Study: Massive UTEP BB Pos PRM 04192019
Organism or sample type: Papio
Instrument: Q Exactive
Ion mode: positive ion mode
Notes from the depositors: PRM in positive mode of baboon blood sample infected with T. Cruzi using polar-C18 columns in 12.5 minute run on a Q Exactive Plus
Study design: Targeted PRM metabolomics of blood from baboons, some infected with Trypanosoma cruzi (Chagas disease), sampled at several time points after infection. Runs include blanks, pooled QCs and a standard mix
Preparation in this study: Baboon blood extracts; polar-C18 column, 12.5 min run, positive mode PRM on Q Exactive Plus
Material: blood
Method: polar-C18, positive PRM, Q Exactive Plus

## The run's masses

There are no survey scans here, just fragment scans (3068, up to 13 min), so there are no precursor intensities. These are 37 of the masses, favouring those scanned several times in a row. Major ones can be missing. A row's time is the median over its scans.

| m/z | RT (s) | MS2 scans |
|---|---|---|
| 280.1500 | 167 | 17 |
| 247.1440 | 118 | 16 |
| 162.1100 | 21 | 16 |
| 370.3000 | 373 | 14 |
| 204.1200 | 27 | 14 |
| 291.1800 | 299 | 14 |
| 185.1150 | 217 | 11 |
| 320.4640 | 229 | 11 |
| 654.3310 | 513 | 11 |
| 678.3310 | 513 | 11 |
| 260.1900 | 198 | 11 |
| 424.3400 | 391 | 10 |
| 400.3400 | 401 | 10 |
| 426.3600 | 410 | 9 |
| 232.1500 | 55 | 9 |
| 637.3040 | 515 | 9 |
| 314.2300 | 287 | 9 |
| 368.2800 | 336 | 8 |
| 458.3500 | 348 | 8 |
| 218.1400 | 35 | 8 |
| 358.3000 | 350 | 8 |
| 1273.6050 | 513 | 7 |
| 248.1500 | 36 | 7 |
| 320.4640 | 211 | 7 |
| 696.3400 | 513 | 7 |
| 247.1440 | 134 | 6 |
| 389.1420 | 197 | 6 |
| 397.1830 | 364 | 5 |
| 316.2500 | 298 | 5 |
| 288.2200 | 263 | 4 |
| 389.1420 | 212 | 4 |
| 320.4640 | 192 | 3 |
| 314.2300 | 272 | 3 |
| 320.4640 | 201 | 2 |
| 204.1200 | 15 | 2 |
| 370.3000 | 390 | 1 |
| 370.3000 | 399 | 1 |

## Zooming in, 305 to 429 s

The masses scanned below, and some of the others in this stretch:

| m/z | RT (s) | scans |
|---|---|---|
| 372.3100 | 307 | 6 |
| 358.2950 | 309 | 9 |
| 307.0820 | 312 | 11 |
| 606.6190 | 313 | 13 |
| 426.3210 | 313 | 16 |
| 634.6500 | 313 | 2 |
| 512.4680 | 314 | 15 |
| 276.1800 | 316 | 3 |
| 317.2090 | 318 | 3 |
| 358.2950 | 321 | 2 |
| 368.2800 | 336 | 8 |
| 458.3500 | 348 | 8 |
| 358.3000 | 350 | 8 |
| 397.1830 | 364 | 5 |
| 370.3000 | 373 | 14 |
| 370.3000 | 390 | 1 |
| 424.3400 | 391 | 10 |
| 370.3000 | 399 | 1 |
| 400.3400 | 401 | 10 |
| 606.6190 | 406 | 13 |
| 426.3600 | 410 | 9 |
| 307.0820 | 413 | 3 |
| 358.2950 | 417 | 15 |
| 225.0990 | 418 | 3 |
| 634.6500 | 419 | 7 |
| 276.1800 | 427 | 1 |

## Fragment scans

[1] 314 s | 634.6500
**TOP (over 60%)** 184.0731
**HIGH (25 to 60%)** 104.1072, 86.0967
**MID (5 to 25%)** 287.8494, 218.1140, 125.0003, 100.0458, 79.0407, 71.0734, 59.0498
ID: Fragments with one fitting formula: 104.1072 C5H14NO+, 86.0967 C5H12N+, 59.0498 C3H7O+.

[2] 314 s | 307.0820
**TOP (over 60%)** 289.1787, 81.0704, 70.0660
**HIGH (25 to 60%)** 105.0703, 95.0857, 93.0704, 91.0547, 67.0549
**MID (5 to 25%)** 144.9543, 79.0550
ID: Best ion formula, uncertain: C16H11N4O3+. This spectrum alone may not be enough to confirm it.

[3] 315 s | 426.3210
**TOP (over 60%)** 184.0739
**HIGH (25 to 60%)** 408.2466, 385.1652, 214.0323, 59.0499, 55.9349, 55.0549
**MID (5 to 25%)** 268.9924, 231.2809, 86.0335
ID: Fragments with one fitting formula: 59.0499 C3H7O+, 55.0549 C4H7+.

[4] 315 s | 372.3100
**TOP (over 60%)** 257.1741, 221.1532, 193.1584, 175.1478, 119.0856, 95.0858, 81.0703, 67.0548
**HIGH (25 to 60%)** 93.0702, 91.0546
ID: Ion C21H42NO4+, likely [M+NH4]+ of C21H38O4; structure open.

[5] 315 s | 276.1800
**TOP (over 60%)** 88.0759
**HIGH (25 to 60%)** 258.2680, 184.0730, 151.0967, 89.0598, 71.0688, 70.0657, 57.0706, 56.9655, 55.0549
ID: Fragments with one fitting formula: 89.0598 C4H9O2+, 88.0759 C4H10NO+, 70.0657 C4H8N+, 57.0706 C4H9+, 55.0549 C4H7+. Ranked ion formulas (unconfirmed): C13H26NO5+ 0.23.

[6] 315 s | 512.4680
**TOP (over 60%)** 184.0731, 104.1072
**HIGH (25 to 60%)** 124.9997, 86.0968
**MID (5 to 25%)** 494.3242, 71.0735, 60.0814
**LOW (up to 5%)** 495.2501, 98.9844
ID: Fragments with one fitting formula: 104.1072 C5H14NO+, 86.0968 C5H12N+, 60.0814 C3H10N+.

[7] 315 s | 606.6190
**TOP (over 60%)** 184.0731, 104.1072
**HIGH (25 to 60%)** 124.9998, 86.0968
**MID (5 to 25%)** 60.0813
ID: Fragments with one fitting formula: 104.1072 C5H14NO+, 86.0968 C5H12N+, 60.0813 C3H10N+.

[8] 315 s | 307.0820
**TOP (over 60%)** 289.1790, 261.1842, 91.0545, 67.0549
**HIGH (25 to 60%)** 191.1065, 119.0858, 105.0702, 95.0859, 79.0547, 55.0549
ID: Fragments with one fitting formula: 119.0858 C9H11+, 105.0702 C8H9+, 91.0545 C7H7+, 79.0547 C6H7+, 67.0549 C5H7+.

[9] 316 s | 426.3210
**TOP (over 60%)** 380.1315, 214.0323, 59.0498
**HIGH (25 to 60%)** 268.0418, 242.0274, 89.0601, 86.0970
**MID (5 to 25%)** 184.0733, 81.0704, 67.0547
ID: Best ion formula, uncertain: C24H44NO5+. A better scan would help confirm this.

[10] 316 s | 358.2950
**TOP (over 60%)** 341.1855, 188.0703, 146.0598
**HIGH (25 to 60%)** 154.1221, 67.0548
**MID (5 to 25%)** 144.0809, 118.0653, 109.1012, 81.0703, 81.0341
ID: Ion formula C20H40NO4+; adduct and structure open. A better scan would help confirm this.

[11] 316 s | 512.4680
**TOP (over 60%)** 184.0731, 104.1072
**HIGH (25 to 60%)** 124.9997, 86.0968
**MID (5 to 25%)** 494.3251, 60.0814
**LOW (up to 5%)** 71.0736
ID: Fragments with one fitting formula: 104.1072 C5H14NO+, 86.0968 C5H12N+, 60.0814 C3H10N+.

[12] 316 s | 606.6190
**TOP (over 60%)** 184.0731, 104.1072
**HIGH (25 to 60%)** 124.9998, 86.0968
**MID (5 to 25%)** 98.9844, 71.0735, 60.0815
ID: Fragments with one fitting formula: 104.1072 C5H14NO+, 86.0968 C5H12N+, 60.0815 C3H10N+.

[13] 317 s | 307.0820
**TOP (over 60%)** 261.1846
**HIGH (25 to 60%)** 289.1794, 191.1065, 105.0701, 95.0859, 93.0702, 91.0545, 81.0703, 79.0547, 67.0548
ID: Fragments with one fitting formula: 95.0859 C7H11+, 91.0545 C7H7+, 81.0703 C6H9+, 79.0547 C6H7+, 67.0548 C5H7+.

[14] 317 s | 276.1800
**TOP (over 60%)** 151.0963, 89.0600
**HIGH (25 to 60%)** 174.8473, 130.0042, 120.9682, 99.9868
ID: Best ion formula, uncertain: C13H26NO5+. A better scan would help confirm this.

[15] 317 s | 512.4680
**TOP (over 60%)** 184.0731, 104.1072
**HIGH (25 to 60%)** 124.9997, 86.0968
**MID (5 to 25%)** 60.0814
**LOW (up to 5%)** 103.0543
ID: Fragments with one fitting formula: 104.1072 C5H14NO+, 86.0968 C5H12N+, 60.0814 C3H10N+.

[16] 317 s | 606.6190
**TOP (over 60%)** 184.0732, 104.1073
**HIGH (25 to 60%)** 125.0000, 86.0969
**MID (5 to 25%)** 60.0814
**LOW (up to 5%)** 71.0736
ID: Fragments with one fitting formula: 104.1073 C5H14NO+, 86.0969 C5H12N+, 60.0814 C3H10N+.

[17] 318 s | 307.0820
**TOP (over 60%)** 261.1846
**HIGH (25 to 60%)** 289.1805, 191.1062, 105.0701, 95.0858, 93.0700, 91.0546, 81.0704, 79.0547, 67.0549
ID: Fragments with one fitting formula: 95.0858 C7H11+, 93.0700 C7H9+, 91.0546 C7H7+, 81.0704 C6H9+, 67.0549 C5H7+.

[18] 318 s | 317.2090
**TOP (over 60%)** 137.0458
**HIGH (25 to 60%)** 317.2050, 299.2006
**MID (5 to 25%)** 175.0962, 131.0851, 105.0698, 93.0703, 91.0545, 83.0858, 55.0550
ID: Precursor loses H2O to 299.2006. Fragments with one fitting formula: 93.0703 C7H9+, 91.0545 C7H7+, 83.0858 C6H11+, 55.0550 C4H7+.

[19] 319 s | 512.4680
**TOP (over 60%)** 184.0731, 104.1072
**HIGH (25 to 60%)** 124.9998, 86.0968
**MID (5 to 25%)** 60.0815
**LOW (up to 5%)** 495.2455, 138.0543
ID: Fragments with one fitting formula: 104.1072 C5H14NO+, 86.0968 C5H12N+, 60.0815 C3H10N+.

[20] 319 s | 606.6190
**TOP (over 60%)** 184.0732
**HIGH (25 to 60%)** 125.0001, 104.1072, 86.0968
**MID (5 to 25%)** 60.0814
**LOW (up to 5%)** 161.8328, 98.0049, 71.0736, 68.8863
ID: Fragments with one fitting formula: 104.1072 C5H14NO+, 86.0968 C5H12N+, 60.0814 C3H10N+.

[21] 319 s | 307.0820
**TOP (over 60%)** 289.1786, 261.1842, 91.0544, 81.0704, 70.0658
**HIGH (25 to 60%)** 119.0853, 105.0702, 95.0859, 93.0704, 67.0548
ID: Fragments with one fitting formula: 95.0859 C7H11+, 93.0704 C7H9+, 91.0544 C7H7+, 81.0704 C6H9+, 70.0658 C4H8N+.

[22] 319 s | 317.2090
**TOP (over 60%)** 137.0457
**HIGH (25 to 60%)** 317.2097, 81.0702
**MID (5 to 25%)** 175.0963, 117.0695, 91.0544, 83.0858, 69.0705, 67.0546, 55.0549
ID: Ion formula C20H29O3+; adduct and structure open. A better scan would help confirm this.

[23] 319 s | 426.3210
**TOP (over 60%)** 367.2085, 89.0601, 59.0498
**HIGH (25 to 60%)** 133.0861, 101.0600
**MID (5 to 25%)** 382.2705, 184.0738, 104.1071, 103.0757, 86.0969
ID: Best ion formula, uncertain: C24H44NO5+.

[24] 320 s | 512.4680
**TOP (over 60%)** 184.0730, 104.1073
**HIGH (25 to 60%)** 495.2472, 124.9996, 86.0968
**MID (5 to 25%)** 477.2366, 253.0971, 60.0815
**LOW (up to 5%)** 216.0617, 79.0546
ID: Fragments with one fitting formula: 104.1073 C5H14NO+, 86.0968 C5H12N+, 60.0815 C3H10N+.

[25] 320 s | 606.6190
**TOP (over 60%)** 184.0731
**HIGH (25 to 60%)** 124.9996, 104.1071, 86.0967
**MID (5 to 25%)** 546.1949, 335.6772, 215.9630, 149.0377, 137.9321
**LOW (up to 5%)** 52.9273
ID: Fragments with one fitting formula: 104.1071 C5H14NO+, 86.0967 C5H12N+.

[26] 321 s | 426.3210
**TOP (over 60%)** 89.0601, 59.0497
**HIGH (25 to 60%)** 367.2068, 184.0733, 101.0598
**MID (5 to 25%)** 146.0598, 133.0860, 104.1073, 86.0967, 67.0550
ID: Fragments with one fitting formula: 104.1073 C5H14NO+, 89.0601 C4H9O2+, 86.0967 C5H12N+, 67.0550 C5H7+, 59.0497 C3H7O+.

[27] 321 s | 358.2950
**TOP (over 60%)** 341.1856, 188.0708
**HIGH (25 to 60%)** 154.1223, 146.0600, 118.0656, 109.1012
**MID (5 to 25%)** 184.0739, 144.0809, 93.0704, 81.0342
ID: Ion formula C20H40NO4+; adduct and structure open. A better scan would help confirm this.

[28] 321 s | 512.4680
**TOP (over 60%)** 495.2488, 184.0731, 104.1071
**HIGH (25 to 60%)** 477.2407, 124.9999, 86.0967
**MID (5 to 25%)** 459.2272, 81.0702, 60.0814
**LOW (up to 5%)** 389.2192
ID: Fragments with one fitting formula: 104.1071 C5H14NO+, 86.0967 C5H12N+, 81.0702 C6H9+, 60.0814 C3H10N+.

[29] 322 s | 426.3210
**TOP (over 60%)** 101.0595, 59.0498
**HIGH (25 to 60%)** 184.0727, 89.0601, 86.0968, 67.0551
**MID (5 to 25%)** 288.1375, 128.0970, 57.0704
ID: Fragments with one fitting formula: 89.0601 C4H9O2+, 86.0968 C5H12N+, 67.0551 C5H7+, 59.0498 C3H7O+, 57.0704 C4H9+. Ranked ion formulas (unconfirmed): C24H44NO5+ 0.81.

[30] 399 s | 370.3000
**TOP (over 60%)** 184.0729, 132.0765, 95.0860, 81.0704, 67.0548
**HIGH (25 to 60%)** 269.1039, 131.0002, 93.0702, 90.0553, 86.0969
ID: Fragments with one fitting formula: 95.0860 C7H11+, 90.0553 C3H8NO2+, 86.0969 C5H12N+, 81.0704 C6H9+, 67.0548 C5H7+.

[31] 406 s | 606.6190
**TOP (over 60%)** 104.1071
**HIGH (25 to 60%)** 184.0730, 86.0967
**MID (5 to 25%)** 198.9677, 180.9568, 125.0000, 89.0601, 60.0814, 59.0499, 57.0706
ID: Fragments with one fitting formula: 104.1071 C5H14NO+, 89.0601 C4H9O2+, 86.0967 C5H12N+, 60.0814 C3H10N+, 59.0499 C3H7O+.

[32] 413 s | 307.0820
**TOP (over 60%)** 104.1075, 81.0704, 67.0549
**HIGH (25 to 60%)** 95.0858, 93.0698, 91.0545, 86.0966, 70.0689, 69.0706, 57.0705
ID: Best ion formula, uncertain: C16H11N4O3+. This spectrum alone may not be enough to confirm it.

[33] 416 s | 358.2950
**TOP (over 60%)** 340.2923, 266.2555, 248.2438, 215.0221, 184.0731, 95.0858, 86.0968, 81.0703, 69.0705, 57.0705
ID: Fragments with one fitting formula: 95.0858 C7H11+, 86.0968 C5H12N+, 81.0703 C6H9+, 69.0705 C5H9+, 57.0705 C4H9+.

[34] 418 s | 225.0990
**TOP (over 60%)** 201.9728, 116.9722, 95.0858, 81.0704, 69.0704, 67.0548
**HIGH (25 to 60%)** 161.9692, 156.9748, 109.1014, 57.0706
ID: Reads as inorganic or metal-containing ion. A better scan would help confirm this.

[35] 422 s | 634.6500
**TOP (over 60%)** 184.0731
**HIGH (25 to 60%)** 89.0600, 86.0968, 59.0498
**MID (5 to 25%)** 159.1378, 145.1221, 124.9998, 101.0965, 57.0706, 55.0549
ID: Fragments with one fitting formula: 89.0600 C4H9O2+, 86.0968 C5H12N+, 59.0498 C3H7O+, 57.0706 C4H9+, 55.0549 C4H7+.

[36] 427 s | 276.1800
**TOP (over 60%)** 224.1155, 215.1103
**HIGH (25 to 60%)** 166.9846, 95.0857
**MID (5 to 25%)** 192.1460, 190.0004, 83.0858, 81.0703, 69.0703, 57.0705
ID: Best ion formula, uncertain: C13H26NO5+. A better scan would help confirm this. Much of the strong signal is not assigned to this ion.

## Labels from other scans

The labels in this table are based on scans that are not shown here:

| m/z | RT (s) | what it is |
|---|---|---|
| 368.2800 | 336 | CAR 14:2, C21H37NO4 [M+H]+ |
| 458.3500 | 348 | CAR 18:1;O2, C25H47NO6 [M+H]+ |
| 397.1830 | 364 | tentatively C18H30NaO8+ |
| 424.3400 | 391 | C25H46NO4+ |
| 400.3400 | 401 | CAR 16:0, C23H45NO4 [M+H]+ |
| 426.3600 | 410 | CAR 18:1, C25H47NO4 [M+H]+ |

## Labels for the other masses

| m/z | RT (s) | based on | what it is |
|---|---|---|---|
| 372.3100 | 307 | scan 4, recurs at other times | probably C21H38O4 [M+NH4]+ (perhaps background, or a peak's tail) |
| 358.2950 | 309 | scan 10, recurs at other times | probably C20H40NO4+ (perhaps background, or a peak's tail) |
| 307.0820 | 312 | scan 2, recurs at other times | tentatively C16H11N4O3+ (perhaps background, or a peak's tail) |
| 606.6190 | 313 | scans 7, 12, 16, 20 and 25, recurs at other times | unknown (perhaps background, or a peak's tail) |
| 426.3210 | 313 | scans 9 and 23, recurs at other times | tentatively C24H44NO5+ (perhaps background, or a peak's tail) |
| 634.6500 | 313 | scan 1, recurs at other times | unknown (perhaps background, or a peak's tail) |
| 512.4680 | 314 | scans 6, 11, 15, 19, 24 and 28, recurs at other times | unknown (perhaps background, or a peak's tail) |
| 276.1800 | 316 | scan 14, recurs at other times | tentatively C13H26NO5+ (perhaps background, or a peak's tail) |
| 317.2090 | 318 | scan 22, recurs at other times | probably C20H29O3+ (perhaps background, or a peak's tail) |
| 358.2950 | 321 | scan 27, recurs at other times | probably C20H40NO4+ (perhaps background, or a peak's tail) |
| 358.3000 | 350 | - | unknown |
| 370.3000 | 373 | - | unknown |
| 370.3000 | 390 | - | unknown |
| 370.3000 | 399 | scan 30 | unknown |
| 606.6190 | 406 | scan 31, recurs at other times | unknown (perhaps background, or a peak's tail) |
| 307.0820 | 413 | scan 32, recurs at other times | tentatively C16H11N4O3+ (perhaps background, or a peak's tail) |
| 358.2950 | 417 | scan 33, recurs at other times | unknown (perhaps background, or a peak's tail) |
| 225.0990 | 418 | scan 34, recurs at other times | probably an inorganic or metal-containing ion (perhaps background, or a peak's tail) |
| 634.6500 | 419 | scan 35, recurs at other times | unknown (perhaps background, or a peak's tail) |
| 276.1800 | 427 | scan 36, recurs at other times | tentatively C13H26NO5+ (the spectrum may be mixed) (perhaps background, or a peak's tail) |